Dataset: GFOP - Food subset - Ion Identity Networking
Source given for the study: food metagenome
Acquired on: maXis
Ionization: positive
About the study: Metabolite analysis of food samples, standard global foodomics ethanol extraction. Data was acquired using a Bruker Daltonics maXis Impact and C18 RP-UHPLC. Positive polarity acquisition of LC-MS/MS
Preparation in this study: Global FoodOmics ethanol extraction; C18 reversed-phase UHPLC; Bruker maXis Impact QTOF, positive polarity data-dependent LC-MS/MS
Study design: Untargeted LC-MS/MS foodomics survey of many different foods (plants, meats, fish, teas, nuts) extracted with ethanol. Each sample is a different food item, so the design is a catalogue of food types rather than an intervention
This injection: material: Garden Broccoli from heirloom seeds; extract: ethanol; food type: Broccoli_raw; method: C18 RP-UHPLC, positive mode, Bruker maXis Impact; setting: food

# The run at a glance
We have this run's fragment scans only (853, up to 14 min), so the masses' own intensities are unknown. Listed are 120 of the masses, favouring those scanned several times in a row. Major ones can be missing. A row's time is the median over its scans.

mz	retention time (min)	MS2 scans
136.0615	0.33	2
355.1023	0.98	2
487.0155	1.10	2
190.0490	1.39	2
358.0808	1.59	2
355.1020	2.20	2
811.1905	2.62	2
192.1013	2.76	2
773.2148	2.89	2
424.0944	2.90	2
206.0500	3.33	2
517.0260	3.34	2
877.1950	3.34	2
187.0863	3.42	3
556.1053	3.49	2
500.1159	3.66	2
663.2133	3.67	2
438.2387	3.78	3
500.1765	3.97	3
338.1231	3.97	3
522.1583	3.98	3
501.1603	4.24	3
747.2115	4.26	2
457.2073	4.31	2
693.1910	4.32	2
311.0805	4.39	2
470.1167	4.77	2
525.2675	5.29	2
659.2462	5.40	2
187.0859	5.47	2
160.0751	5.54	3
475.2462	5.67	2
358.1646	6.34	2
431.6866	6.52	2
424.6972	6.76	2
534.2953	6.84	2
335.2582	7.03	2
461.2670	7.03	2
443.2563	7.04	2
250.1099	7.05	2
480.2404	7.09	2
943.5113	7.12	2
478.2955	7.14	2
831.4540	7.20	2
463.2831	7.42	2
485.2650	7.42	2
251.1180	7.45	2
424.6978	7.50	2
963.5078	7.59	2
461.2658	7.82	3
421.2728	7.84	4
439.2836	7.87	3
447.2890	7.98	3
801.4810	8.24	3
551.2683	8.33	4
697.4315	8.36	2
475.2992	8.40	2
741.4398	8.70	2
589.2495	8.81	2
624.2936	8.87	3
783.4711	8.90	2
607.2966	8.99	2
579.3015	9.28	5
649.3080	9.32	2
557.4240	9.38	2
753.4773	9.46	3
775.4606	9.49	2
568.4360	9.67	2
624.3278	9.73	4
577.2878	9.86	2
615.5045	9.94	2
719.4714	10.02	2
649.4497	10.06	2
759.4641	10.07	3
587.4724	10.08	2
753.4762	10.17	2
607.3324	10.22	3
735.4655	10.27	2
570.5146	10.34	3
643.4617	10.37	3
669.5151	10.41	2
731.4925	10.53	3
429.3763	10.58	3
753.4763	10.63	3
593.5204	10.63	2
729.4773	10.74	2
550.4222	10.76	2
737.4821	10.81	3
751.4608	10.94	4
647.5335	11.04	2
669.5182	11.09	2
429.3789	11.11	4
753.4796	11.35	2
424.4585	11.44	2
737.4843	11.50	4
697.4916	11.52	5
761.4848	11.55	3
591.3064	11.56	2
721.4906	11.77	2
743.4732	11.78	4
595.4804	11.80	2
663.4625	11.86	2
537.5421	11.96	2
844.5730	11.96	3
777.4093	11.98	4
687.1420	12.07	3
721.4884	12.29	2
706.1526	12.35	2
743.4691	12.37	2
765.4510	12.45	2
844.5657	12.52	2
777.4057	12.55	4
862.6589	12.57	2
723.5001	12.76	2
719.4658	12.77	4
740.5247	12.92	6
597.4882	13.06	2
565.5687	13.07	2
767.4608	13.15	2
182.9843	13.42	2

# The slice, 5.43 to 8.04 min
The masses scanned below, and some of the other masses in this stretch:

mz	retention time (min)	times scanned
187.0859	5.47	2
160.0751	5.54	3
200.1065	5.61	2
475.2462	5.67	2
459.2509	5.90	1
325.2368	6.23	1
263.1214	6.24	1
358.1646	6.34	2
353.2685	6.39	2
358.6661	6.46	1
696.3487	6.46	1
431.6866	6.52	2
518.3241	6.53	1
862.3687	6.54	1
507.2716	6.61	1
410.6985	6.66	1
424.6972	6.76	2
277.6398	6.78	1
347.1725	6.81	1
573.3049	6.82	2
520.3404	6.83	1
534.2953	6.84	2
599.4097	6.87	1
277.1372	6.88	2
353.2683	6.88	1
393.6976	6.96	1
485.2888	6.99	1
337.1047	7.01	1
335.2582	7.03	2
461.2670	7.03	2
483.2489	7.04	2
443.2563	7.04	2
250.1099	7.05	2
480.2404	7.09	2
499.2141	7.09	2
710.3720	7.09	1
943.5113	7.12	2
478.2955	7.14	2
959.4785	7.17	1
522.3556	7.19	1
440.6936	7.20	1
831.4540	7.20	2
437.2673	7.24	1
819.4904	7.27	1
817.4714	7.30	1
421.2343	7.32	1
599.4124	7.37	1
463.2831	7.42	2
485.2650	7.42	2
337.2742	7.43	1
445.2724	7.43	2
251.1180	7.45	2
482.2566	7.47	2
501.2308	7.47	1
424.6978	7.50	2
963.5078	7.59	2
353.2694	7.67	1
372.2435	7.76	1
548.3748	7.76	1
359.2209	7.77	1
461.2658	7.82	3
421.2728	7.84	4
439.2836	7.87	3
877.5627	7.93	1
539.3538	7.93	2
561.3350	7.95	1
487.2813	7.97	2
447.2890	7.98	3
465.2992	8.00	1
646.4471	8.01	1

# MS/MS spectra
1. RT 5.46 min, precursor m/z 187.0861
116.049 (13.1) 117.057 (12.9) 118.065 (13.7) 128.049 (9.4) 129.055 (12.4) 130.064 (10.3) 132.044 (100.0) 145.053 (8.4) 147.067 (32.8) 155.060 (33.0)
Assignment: [M+H]+ of C11H10N2O; a weak lead is Caulilexin C, COn1cc(CC#N)c2ccccc21 or something close to it. Estimated probability 0.51. Class: Indoles and derivatives.
Annotated peaks: 155.060: C10H7N2+ (loss of CH4O); 132.044: C8H6NO+ (loss of C3H5N); 130.064: C9H8N+ (loss of C2H3NO); 128.049: C9H6N+ (loss of C2H5NO); 118.065: C8H8N+ (loss of C3H3NO); 116.049: C8H6N+ (loss of C3H5NO)
Ranked candidates for C11H10N2O [M+H]+: Caulilexin C, COn1cc(CC#N)c2ccccc21 (27%); none of these (73%)

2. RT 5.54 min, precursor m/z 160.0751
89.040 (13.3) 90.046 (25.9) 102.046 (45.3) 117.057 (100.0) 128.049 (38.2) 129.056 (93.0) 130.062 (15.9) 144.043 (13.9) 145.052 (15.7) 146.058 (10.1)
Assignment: Composition C10H10NO+; not identified further. Estimated probability 1.00.
Annotated peaks: 144.043: C9H6NO+ (loss of CH4); 128.049: C9H6N+ (loss of CH4O); 89.040: C7H5+ (loss of C3H5NO)

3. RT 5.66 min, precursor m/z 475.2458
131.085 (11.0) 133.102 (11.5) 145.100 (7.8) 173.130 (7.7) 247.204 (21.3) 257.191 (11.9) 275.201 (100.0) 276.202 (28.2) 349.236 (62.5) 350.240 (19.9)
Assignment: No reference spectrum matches. No confident formula. Small ions: 133.102 C10H13+.

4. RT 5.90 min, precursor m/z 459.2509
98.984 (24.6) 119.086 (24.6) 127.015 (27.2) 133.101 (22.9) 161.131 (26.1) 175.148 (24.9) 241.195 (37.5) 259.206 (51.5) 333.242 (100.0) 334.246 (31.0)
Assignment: Ion C23H40O7P+, likely [M+H]+ of C23H39O7P; structure open. Estimated probability 0.91. Class: Glycerophospholipids.
Annotated peaks: 333.242: C21H33O3+ (loss of C2H7O4P); 259.206: C18H27O+; 241.195: C18H25+; 175.148: C13H19+; 161.131: C12H17+; 133.101: C10H13+; 127.015: C2H8O4P+; 119.086: C9H11+; 98.984: H4O4P+
Ranked candidates for C23H39O7P [M+H]+: CCC=CCC=CCC=CCC=CCCCCC(=O)OCC(O)COP(=O)(O)OCC (in silico) (15%); CCC=CCC=CCC=CCC=CCCCCC(=O)OC(CO)COP(=O)(O)OCC (in silico) (3%); none of these (82%)

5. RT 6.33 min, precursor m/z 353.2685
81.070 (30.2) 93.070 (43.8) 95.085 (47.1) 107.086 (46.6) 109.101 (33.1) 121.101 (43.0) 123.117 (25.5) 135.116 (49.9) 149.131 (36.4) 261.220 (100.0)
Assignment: Composition C21H37O4+; not identified further. Estimated probability 1.00. Class: Fatty Acyls.
Annotated peaks: 261.220: C18H29O+ (loss of C3H8O3); 149.131: C11H17+; 135.116: C10H15+; 123.117: C9H15+; 121.101: C9H13+; 109.101: C8H13+; 107.086: C8H11+; 95.085: C7H11+; 93.070: C7H9+; 81.070: C6H9+

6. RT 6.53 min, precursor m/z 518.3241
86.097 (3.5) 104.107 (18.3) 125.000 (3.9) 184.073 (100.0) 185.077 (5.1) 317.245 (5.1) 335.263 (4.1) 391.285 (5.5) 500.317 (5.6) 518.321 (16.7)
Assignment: Level 3: LPC 18:3 | C26H48NO7P | [M+H]+. Double-bond position and branching are not determined.
Annotated peaks: 518.321: C26H49NO7P+ precursor; 500.317: C26H47NO6P+ (loss of H2O); 391.285: C24H39O4+; 317.245: C21H33O2+; 184.073: C5H15NO4P+; 104.107: C5H14NO+

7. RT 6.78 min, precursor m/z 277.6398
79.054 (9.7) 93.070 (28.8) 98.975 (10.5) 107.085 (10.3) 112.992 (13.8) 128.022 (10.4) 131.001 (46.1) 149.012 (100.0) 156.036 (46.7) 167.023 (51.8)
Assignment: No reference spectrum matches. No confident formula.

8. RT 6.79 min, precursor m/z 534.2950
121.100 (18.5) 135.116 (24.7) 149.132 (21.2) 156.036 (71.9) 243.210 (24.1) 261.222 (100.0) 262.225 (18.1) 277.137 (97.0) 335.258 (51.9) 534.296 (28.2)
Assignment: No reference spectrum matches. No confident formula.

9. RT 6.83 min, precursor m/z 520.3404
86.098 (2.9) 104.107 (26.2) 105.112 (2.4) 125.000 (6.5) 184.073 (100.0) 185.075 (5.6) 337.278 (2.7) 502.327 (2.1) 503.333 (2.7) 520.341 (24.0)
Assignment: Level 3: LPC 18:2 | C26H50NO7P | [M+H]+.
Annotated peaks: 520.341: C26H51NO7P+ precursor; 184.073: C5H15NO4P+; 125.000: C2H6O4P+; 104.107: C5H14NO+

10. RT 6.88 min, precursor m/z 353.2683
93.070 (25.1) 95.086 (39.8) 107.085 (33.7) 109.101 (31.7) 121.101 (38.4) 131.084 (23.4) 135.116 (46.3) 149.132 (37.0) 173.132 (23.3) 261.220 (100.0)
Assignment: Composition C21H37O4+; not identified further. Estimated probability 1.00. Class: Fatty Acyls.
Annotated peaks: 261.220: C18H29O+ (loss of C3H8O3); 173.132: C13H17+; 149.132: C11H17+; 135.116: C10H15+; 131.084: C10H11+; 121.101: C9H13+; 109.101: C8H13+; 107.085: C8H11+; 95.086: C7H11+; 93.070: C7H9+

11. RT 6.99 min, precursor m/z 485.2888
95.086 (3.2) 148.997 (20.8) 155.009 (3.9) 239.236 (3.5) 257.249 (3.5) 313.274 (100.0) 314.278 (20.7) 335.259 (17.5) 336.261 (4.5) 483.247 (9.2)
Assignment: C22H45O9P, [M+H]+: LPG 16:0 or an isomer (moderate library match). Compound class: lysophosphatidylglycerol.
Annotated peaks: 313.274: C19H37O3+ (loss of C3H9O6P); 257.249: C16H33O2+; 239.236: C16H31O+; 155.009: C3H8O5P+

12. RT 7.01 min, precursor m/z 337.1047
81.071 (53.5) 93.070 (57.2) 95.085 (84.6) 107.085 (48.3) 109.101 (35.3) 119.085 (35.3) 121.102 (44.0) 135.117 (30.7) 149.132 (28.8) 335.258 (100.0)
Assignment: Best ion formula, uncertain: C18H18NaO5+. The call may need more than this one scan. Estimated probability 0.62.
Annotated peaks: 135.117: C10H15+; 121.102: C9H13+; 119.085: C9H11+; 109.101: C8H13+; 107.085: C8H11+; 95.085: C7H11+; 93.070: C7H9+; 81.071: C6H9+

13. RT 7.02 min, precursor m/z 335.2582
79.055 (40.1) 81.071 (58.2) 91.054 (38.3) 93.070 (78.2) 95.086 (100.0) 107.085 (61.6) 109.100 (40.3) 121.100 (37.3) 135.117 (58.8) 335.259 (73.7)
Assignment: Tentatively the lipid MG 18:3 (C21H36O4, [M+H-H2O]+). Estimated probability 0.68.
Annotated peaks: 335.259: C21H35O3+ precursor; 135.117: C10H15+; 121.100: C9H13+; 109.100: C8H13+; 107.085: C8H11+; 95.086: C7H11+; 93.070: C7H9+; 91.054: C7H7+; 81.071: C6H9+; 79.055: C6H7+

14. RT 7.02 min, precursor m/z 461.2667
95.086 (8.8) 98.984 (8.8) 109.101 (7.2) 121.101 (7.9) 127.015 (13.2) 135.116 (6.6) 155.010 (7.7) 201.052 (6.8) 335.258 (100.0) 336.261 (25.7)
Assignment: Ion C23H42O7P+, likely [M+H]+ of C23H41O7P; structure open. Estimated probability 1.00. Class: Glycerophospholipids.
Annotated peaks: 335.258: C21H35O3+ (loss of C2H7O4P); 201.052: C5H14O6P+; 155.010: C3H8O5P+; 135.116: C10H15+; 127.015: C2H8O4P+; 121.101: C9H13+; 109.101: C8H13+; 98.984: H4O4P+; 95.086: C7H11+
Ranked candidates for C23H41O7P [M+H]+: CCC=CCC=CCC=CCCCCCCCC(=O)OCC(O)COP(=O)(O)OCC (44%); CCC=CCC=CCC=CCCCCCCCC(=O)OC(CO)COP(=O)(O)OCC (in silico) (4%); none of these (52%)

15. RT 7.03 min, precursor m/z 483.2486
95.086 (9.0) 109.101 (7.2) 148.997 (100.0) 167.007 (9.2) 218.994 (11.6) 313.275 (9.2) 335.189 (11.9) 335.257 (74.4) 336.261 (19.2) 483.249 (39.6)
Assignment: Comes out with scan 14, and together they fit one molecule, C23H41O7P, as [M+H]+ there and [M+Na]+ here. The ion is then C23H41NaO7P+.
Annotated peaks: 483.249: C23H41NaO7P+ precursor; 313.275: C19H37O3+ (loss of C4H4NaO4P); 167.007: C2H9NaO5P+; 148.997: C2H7NaO4P+; 109.101: C8H13+; 95.086: C7H11+
Ranked candidates for C23H41O7P [M+Na]+: CCC=CCC=CCC=CCCCCCCCC(=O)OCC(O)COP(=O)(O)OCC (43%); CCC=CCC=CCC=CCCCCCCCC(=O)OC(CO)COP(=O)(O)OCC (in silico) (3%); none of these (54%)

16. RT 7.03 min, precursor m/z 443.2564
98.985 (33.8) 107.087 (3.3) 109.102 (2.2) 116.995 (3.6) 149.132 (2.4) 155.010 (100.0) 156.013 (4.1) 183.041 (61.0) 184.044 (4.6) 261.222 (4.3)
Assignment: Appears at about the same time as scan 14, and together they fit one molecule, C23H41O7P, as [M+H]+ there and [M+H-H2O]+ here. The ion is then C23H40O6P+.
Annotated peaks: 261.222: C18H29O+ (loss of C5H11O5P); 183.041: C5H12O5P+; 155.010: C3H8O5P+; 98.985: H4O4P+

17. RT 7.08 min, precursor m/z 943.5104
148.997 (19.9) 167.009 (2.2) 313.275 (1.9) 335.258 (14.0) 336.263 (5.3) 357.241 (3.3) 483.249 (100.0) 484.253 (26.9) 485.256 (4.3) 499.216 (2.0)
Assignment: [2M+Na]+ of C23H41O7P; a weak lead is CCC=CCC=CCC=CCCCCCCCC(=O)OCC(O)COP(=O)(O)OCC or something close to it. Estimated probability 0.51. Class: Glycerophospholipids. Another ion of the same compound would help confirm this.
Annotated peaks: 148.997: C2H7NaO4P+

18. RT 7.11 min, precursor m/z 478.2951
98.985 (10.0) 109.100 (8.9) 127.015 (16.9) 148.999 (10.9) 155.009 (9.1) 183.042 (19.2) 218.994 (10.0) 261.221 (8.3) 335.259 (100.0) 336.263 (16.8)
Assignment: Appears at about the same time as scan 17, and the two masses fit one molecule, C23H41O7P, as [2M+Na]+ there and [M+NH4]+ here. [M+NH4]+ of C23H41O7P; a weak lead is CCC=CCC=CCC=CCCCCCCCC(=O)OCC(O)COP(=O)(O)OCC or something close to it. Estimated probability 0.55.
Annotated peaks: 335.259: C21H35O3+; 261.221: C18H29O+; 155.009: C3H8O5P+; 148.999: C4H6O4P+; 127.015: C2H8O4P+; 109.100: C8H13+; 98.985: H4O4P+

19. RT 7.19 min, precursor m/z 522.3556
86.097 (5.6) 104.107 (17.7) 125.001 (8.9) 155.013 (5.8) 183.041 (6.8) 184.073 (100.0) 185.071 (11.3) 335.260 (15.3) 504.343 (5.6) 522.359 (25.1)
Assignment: Level 3: LPC 18:1 | C26H52NO7P | [M+H]+.
Annotated peaks: 522.359: C26H53NO7P+ precursor; 504.343: C26H51NO6P+ (loss of H2O); 184.073: C5H15NO4P+; 183.041: C5H12O5P+; 125.001: C2H6O4P+; 104.107: C5H14NO+; 86.097: C5H12N+

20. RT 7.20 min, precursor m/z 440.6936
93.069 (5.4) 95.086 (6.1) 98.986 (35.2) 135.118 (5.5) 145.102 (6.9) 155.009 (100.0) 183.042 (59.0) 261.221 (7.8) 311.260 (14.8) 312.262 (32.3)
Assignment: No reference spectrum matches. No confident formula. Small ions: 135.118 C10H15+, 95.086 C7H11+.

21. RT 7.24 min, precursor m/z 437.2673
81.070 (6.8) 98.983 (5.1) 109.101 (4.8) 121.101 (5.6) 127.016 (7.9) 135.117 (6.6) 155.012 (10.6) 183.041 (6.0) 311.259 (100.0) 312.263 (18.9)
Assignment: Ion C21H42O7P+, likely [M+H]+ of C21H41O7P; structure open. Estimated probability 0.98. Class: Glycerophospholipids.
Annotated peaks: 311.259: C19H35O3+ (loss of C2H7O4P); 183.041: C5H12O5P+; 135.117: C10H15+; 121.101: C9H13+; 109.101: C8H13+; 98.983: H4O4P+; 81.070: C6H9+
Ranked candidates for C21H41O7P [M+H]+: CCCCCCC=CCCCCCCCC(=O)OCC(O)COP(=O)(O)OCC (in silico) (19%); none of these (81%)

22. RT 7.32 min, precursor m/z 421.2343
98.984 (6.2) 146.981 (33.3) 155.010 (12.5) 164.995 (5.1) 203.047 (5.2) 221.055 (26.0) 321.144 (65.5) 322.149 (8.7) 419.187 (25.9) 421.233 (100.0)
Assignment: Level 3: C18H39O7P | [M+Na]+ | Tri(butoxyethyl)phosphate or isomer | CCCCOCCOP(=O)(OCCOCCCC)OCCOCCCC. Class: Organic acids and derivatives > Organic phosphoric acids and derivatives.
Annotated peaks: 421.233: C18H39NaO7P+ precursor; 321.144: C12H27NaO6P+ (loss of C6H12O); 146.981: C2H5NaO4P+

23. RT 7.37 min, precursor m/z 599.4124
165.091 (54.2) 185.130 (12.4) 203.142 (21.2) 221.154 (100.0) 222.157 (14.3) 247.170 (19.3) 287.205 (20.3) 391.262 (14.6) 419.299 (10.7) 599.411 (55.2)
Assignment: Best ion formula, uncertain: C40H55O4+. Estimated probability 0.76. Class: Prenol lipids.
Annotated peaks: 599.411: C40H55O4+ precursor; 391.262: C27H35O2+; 247.170: C16H23O2+; 221.154: C14H21O2+; 203.142: C14H19O+; 165.091: C10H13O2+

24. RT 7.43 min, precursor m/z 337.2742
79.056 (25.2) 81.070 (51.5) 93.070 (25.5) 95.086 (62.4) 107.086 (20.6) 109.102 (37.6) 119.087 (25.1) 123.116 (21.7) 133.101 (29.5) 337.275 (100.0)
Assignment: Tentatively the lipid MG 18:2 (C21H38O4, [M+H-H2O]+). Estimated probability 0.57.
Annotated peaks: 337.275: C21H37O3+ precursor; 133.101: C10H13+; 123.116: C9H15+; 119.087: C9H11+; 109.102: C8H13+; 107.086: C8H11+; 95.086: C7H11+; 93.070: C7H9+; 81.070: C6H9+; 79.056: C6H7+

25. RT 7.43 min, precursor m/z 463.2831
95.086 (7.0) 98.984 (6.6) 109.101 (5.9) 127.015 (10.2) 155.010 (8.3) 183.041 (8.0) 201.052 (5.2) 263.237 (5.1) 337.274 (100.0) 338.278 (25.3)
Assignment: [M+H]+ of C23H43O7P; a weak lead is CCCCCC=CCC=CCCCCCCCC(=O)OCC(O)COP(=O)(O)OCC or something close to it. Estimated probability 0.53. Class: Glycerophospholipids.
Annotated peaks: 337.274: C21H37O3+ (loss of C2H7O4P); 263.237: C18H31O+; 201.052: C5H14O6P+; 183.041: C5H12O5P+; 155.010: C3H8O5P+; 127.015: C2H8O4P+; 109.101: C8H13+; 98.984: H4O4P+; 95.086: C7H11+
Ranked candidates for C23H43O7P [M+H]+: CCCCCC=CCC=CCCCCCCCC(=O)OCC(O)COP(=O)(O)OCC (41%); CCCCCC=CCC=CCCCCCCCC(=O)OC(CO)COP(=O)(O)OCC (in silico) (5%); none of these (54%)

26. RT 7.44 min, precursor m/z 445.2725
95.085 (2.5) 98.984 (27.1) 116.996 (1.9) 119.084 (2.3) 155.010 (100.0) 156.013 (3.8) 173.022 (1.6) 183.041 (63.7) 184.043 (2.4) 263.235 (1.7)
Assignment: Appears at about the same time as scan 25, and the two masses fit one molecule, C23H43O7P, as [M+H]+ there and [M+H-H2O]+ here. The ion is then C23H42O6P+.
Annotated peaks: 183.041: C5H12O5P+; 155.010: C3H8O5P+; 98.984: H4O4P+

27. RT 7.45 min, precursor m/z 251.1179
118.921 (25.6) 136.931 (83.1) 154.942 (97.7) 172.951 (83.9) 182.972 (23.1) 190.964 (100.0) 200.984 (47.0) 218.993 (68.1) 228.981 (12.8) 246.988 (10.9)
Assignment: Reads as inorganic or metal-containing ion. Estimated probability 0.80.

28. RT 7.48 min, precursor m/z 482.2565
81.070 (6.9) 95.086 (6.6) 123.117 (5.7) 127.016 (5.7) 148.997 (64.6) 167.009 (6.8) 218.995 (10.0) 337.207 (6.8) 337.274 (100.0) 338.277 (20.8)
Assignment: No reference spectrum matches. No confident formula. Small ions: 123.117 C9H15+, 95.086 C7H11+, 81.070 C6H9+.

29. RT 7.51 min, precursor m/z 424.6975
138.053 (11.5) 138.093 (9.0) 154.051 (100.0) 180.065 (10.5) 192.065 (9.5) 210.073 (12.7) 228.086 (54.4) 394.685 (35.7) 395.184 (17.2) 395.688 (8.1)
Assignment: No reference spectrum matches. No confident formula. Losses from the precursor: CH2O to 394.685. Small ions: 138.093 C8H12NO+.

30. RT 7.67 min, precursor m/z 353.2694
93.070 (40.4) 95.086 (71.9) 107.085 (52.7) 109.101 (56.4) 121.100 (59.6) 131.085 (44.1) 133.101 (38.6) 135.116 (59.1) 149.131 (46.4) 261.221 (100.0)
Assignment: Lipid MG 18:3 (C21H36O4, [M+H]+); chains and positions are not fixed. Estimated probability 0.92.
Annotated peaks: 261.221: C18H29O+ (loss of C3H8O3); 149.131: C11H17+; 135.116: C10H15+; 133.101: C10H13+; 131.085: C10H11+; 121.100: C9H13+; 109.101: C8H13+; 107.085: C8H11+; 95.086: C7H11+; 93.070: C7H9+

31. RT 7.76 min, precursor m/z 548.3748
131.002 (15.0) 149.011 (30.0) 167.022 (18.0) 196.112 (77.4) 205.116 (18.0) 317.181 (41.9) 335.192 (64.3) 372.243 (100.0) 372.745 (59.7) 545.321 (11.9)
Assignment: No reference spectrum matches. No confident formula.

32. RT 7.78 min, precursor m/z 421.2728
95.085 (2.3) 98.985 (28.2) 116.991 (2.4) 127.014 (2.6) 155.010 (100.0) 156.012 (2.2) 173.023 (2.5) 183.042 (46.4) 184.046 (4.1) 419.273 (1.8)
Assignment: Best ion formula, uncertain: C21H42O6P+. Estimated probability 0.58.
Annotated peaks: 155.010: C3H8O5P+; 98.985: H4O4P+

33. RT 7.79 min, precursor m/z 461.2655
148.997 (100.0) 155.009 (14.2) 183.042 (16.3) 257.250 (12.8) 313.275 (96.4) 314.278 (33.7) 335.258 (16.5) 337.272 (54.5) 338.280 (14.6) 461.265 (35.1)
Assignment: Ion C21H43NaO7P+, likely [M+Na]+ of C21H43O7P; structure open. Estimated probability 0.85. Class: Glycerophospholipids.
Annotated peaks: 461.265: C21H43NaO7P+ precursor; 337.272: C19H38NaO3+ (loss of C2H5O4P); 335.258: C19H36NaO3+ (loss of C2H7O4P); 313.275: C19H37O3+ (loss of C2H6NaO4P); 257.250: C16H33O2+; 148.997: C2H7NaO4P+
Ranked candidates for C21H43O7P [M+Na]+: CCCCCCCCCCCCCCCC(=O)OCC(O)COP(=O)(O)OCC (28%); CCCCCCCCCCCCCCCC(=O)OCC(O)COP(=O)(OC)OC (26%); none of these (46%)

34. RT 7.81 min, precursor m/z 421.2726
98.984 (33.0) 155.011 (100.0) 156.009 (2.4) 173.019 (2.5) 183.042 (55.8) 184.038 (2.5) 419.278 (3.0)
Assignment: Comes out with scan 33, and the two masses fit one molecule, C21H43O7P, as [M+Na]+ there and [M+H-H2O]+ here. The ion is then C21H42O6P+.
Annotated peaks: 183.042: C5H12O5P+; 155.011: C3H8O5P+; 98.984: H4O4P+

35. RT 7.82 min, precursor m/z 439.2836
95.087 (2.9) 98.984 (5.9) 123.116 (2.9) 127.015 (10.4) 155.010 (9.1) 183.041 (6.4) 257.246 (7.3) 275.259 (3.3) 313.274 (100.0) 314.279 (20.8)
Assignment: Appears at about the same time as scan 33, and the two masses fit one molecule, C21H43O7P, as [M+Na]+ there and [M+H]+ here. [M+H]+ of C21H43O7P; a weak lead is CCCCCCCCCCCCCCCC(=O)OCC(O)COP(=O)(O)OCC or something close to it. Estimated probability 0.67. Class: Glycerophospholipids.
Annotated peaks: 313.274: C19H37O3+ (loss of C2H7O4P); 257.246: C16H33O2+ (loss of C5H11O5P); 183.041: C5H12O5P+; 155.010: C3H8O5P+; 127.015: C2H8O4P+; 98.984: H4O4P+

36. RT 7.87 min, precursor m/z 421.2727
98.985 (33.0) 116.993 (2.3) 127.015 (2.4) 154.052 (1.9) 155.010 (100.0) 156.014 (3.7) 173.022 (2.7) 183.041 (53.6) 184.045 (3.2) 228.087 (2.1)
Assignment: Elutes with scan 35, and the two masses fit one molecule, C21H43O7P, as [M+H]+ there and [M+H-H2O]+ here. That would make the ion C21H42O6P+.
Annotated peaks: 183.041: C5H12O5P+; 155.010: C3H8O5P+; 98.985: H4O4P+

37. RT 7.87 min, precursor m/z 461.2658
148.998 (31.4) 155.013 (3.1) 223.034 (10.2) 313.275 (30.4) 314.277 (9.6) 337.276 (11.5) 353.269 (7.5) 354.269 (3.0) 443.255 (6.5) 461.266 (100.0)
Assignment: Elutes with scan 35, and the two masses fit one molecule, C21H43O7P, as [M+H]+ there and [M+Na]+ here. [M+Na]+ of C21H43O7P; a weak lead is CCCCCCCCCCCCCCCC(=O)OCC(O)COP(=O)(O)OCC or something close to it. Estimated probability 0.67. Class: Glycerophospholipids.
Annotated peaks: 461.266: C21H43NaO7P+ precursor; 443.255: C21H41NaO6P+ (loss of H2O); 313.275: C19H37O3+ (loss of C2H6NaO4P); 148.998: C2H7NaO4P+

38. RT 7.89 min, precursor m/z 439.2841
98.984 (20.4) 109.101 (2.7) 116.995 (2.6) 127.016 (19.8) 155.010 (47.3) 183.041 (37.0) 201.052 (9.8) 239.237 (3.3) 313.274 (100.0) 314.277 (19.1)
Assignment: Appears at about the same time as scan 33, and together they fit one molecule, C21H43O7P, as [M+Na]+ there and [M+H]+ here. [M+H]+ of C21H43O7P; a weak lead is CCCCCCCCCCCCCCCC(=O)OCC(O)COP(=O)(O)OCC or something close to it. Estimated probability 0.69. Class: Glycerophospholipids.
Annotated peaks: 313.274: C19H37O3+ (loss of C2H7O4P); 183.041: C5H12O5P+; 155.010: C3H8O5P+; 127.016: C2H8O4P+; 98.984: H4O4P+

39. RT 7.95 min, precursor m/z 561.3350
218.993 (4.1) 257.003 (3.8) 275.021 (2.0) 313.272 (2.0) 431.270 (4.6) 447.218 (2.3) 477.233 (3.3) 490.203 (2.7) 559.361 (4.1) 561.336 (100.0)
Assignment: Composition C29H50N2NaO5S+; not identified further. Another ion of the same compound would help confirm this.

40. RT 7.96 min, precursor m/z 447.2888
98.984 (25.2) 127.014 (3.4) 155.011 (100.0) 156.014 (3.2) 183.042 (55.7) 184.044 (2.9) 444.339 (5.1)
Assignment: Best ion formula, uncertain: C23H44O6P+. Another ion of the same compound would help confirm this. Estimated probability 0.61.
Annotated peaks: 155.011: C3H8O5P+; 98.984: H4O4P+

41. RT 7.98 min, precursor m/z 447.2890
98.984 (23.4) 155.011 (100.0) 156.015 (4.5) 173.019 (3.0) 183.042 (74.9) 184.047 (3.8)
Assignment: Best ion formula, uncertain: C23H44O6P+. Another ion of the same compound would help confirm this. Estimated probability 0.53.
Annotated peaks: 155.011: C3H8O5P+; 98.984: H4O4P+

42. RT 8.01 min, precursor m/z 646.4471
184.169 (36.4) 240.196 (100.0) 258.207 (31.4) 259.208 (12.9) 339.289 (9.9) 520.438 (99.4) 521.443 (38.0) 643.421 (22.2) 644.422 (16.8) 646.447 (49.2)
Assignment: Tentatively the lipid PC 26:2 (C34H64NO8P, [M+H]+). Estimated probability 0.61.
Annotated peaks: 646.447: C34H65NO8P+ precursor; 520.438: C32H58NO4+ (loss of C2H7O4P); 339.289: C21H39O3+; 258.207: C14H28NO3+; 240.196: C14H26NO2+; 184.169: C11H22NO+

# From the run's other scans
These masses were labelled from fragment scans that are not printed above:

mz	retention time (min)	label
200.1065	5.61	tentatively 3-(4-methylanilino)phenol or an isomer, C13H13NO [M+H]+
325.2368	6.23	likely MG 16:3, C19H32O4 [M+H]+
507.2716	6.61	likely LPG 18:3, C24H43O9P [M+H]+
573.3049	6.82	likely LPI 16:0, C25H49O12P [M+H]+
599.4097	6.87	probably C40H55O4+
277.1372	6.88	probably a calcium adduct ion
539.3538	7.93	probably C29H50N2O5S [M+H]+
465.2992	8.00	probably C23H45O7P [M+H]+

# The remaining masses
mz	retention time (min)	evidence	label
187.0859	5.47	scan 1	tentatively Caulilexin C or an isomer, C11H10N2O [M+H]+
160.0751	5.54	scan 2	C10H10NO+
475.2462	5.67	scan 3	unlabelled
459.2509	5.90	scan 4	probably C23H39O7P [M+H]+
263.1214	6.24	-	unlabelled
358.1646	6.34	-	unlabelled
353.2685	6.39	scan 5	C21H37O4+
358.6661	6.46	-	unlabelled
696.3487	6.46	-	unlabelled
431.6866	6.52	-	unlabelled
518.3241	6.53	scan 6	LPC 18:3, C26H48NO7P [M+H]+
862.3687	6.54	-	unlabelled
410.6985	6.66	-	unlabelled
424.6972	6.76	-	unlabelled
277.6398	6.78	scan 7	unlabelled
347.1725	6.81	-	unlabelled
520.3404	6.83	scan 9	LPC 18:2, C26H50NO7P [M+H]+
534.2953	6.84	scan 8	unlabelled
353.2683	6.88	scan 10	C21H37O4+
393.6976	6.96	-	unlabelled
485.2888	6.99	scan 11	tentatively LPG 16:0 or an isomer, C22H45O9P [M+H]+
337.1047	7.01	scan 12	tentatively C18H18NaO5+
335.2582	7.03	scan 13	tentatively MG 18:3, C21H36O4 [M+H-H2O]+
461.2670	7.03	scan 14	probably C23H41O7P [M+H]+
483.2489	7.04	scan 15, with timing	probably [M+Na]+ of the molecule that gives 461.2670 (C23H41O7P)
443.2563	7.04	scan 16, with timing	probably [M+H-H2O]+ of the molecule that gives 461.2670 (C23H41O7P)
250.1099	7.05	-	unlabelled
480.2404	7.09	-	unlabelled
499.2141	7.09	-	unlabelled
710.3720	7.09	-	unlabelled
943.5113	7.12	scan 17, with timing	probably [2M+Na]+ of the molecule that gives 478.2955 (tentatively CCC=CCC=CCC=CCCCCCCCC(=O)OCC(O)COP(=O)(O)OCC or an isomer)
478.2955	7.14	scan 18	tentatively CCC=CCC=CCC=CCCCCCCCC(=O)OCC(O)COP(=O)(O)OCC or an isomer, C23H41O7P [M+NH4]+
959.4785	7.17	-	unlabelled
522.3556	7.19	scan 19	LPC 18:1, C26H52NO7P [M+H]+
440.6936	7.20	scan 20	unlabelled
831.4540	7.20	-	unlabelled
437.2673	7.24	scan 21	probably C21H41O7P [M+H]+
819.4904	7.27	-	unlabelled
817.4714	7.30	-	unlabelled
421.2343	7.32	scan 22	tentatively Tri(butoxyethyl)phosphate or an isomer, C18H39O7P [M+Na]+, usually a lab contaminant
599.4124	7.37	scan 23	tentatively C40H55O4+
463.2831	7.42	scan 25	tentatively CCCCCC=CCC=CCCCCCCCC(=O)OCC(O)COP(=O)(O)OCC or an isomer, C23H43O7P [M+H]+
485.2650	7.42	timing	probably [M+Na]+ of the molecule that gives 463.2831 (tentatively CCCCCC=CCC=CCCCCCCCC(=O)OCC(O)COP(=O)(O)OCC or an isomer)
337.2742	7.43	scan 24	tentatively MG 18:2, C21H38O4 [M+H-H2O]+
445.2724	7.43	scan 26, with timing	probably [M+H-H2O]+ of the molecule that gives 463.2831 (tentatively CCCCCC=CCC=CCCCCCCCC(=O)OCC(O)COP(=O)(O)OCC or an isomer)
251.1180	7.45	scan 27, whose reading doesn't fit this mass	unlabelled
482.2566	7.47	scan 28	unlabelled
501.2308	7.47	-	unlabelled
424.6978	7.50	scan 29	unlabelled
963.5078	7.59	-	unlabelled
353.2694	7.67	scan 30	MG 18:3, C21H36O4 [M+H]+
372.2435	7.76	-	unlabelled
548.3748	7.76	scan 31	unlabelled
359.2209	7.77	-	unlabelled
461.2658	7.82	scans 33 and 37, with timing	probably [M+Na]+ of the molecule that gives 439.2836 (tentatively CCCCCCCCCCCCCCCC(=O)OCC(O)COP(=O)(O)OCC or an isomer)
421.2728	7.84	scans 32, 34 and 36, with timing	probably [M+H-H2O]+ of the molecule that gives 439.2836 (tentatively CCCCCCCCCCCCCCCC(=O)OCC(O)COP(=O)(O)OCC or an isomer)
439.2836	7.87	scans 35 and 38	tentatively CCCCCCCCCCCCCCCC(=O)OCC(O)COP(=O)(O)OCC or an isomer, C21H43O7P [M+H]+
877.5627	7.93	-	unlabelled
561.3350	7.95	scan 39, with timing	probably [M+Na]+ of the molecule that gives 539.3538 (C29H50N2O5S)
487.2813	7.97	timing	probably [M+Na]+ of the molecule that gives 465.2992 (C23H45O7P)
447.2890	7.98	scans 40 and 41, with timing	probably [M+H-H2O]+ of the molecule that gives 465.2992 (C23H45O7P)
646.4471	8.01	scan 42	tentatively PC 26:2, C34H64NO8P [M+H]+

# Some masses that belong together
- At 7.03 min, 3 masses probably come from one molecule, C23H41O7P: 461.2670 [M+H]+, 483.2489 [M+Na]+ and 443.2563 [M+H-H2O]+.
- At 7.14 min, 2 masses probably come from one molecule, tentatively CCC=CCC=CCC=CCCCCCCCC(=O)OCC(O)COP(=O)(O)OCC or an isomer (C23H41O7P): 478.2955 [M+NH4]+ and 943.5113 [2M+Na]+.
- At 7.42 min, 3 masses probably come from one molecule, tentatively CCCCCC=CCC=CCCCCCCCC(=O)OCC(O)COP(=O)(O)OCC or an isomer (C23H43O7P): 463.2831 [M+H]+, 485.2650 [M+Na]+ and 445.2724 [M+H-H2O]+.
- At 7.87 min, 3 masses probably come from one molecule, tentatively CCCCCCCCCCCCCCCC(=O)OCC(O)COP(=O)(O)OCC or an isomer (C21H43O7P): 439.2836 [M+H]+, 461.2658 [M+Na]+ and 421.2728 [M+H-H2O]+.
- At 7.93 min, 2 masses probably come from one molecule, C29H50N2O5S: 539.3538 [M+H]+ and 561.3350 [M+Na]+.
- At 8.00 min, 3 masses probably come from one molecule, C23H45O7P: 465.2992 [M+H]+, 487.2813 [M+Na]+ and 447.2890 [M+H-H2O]+.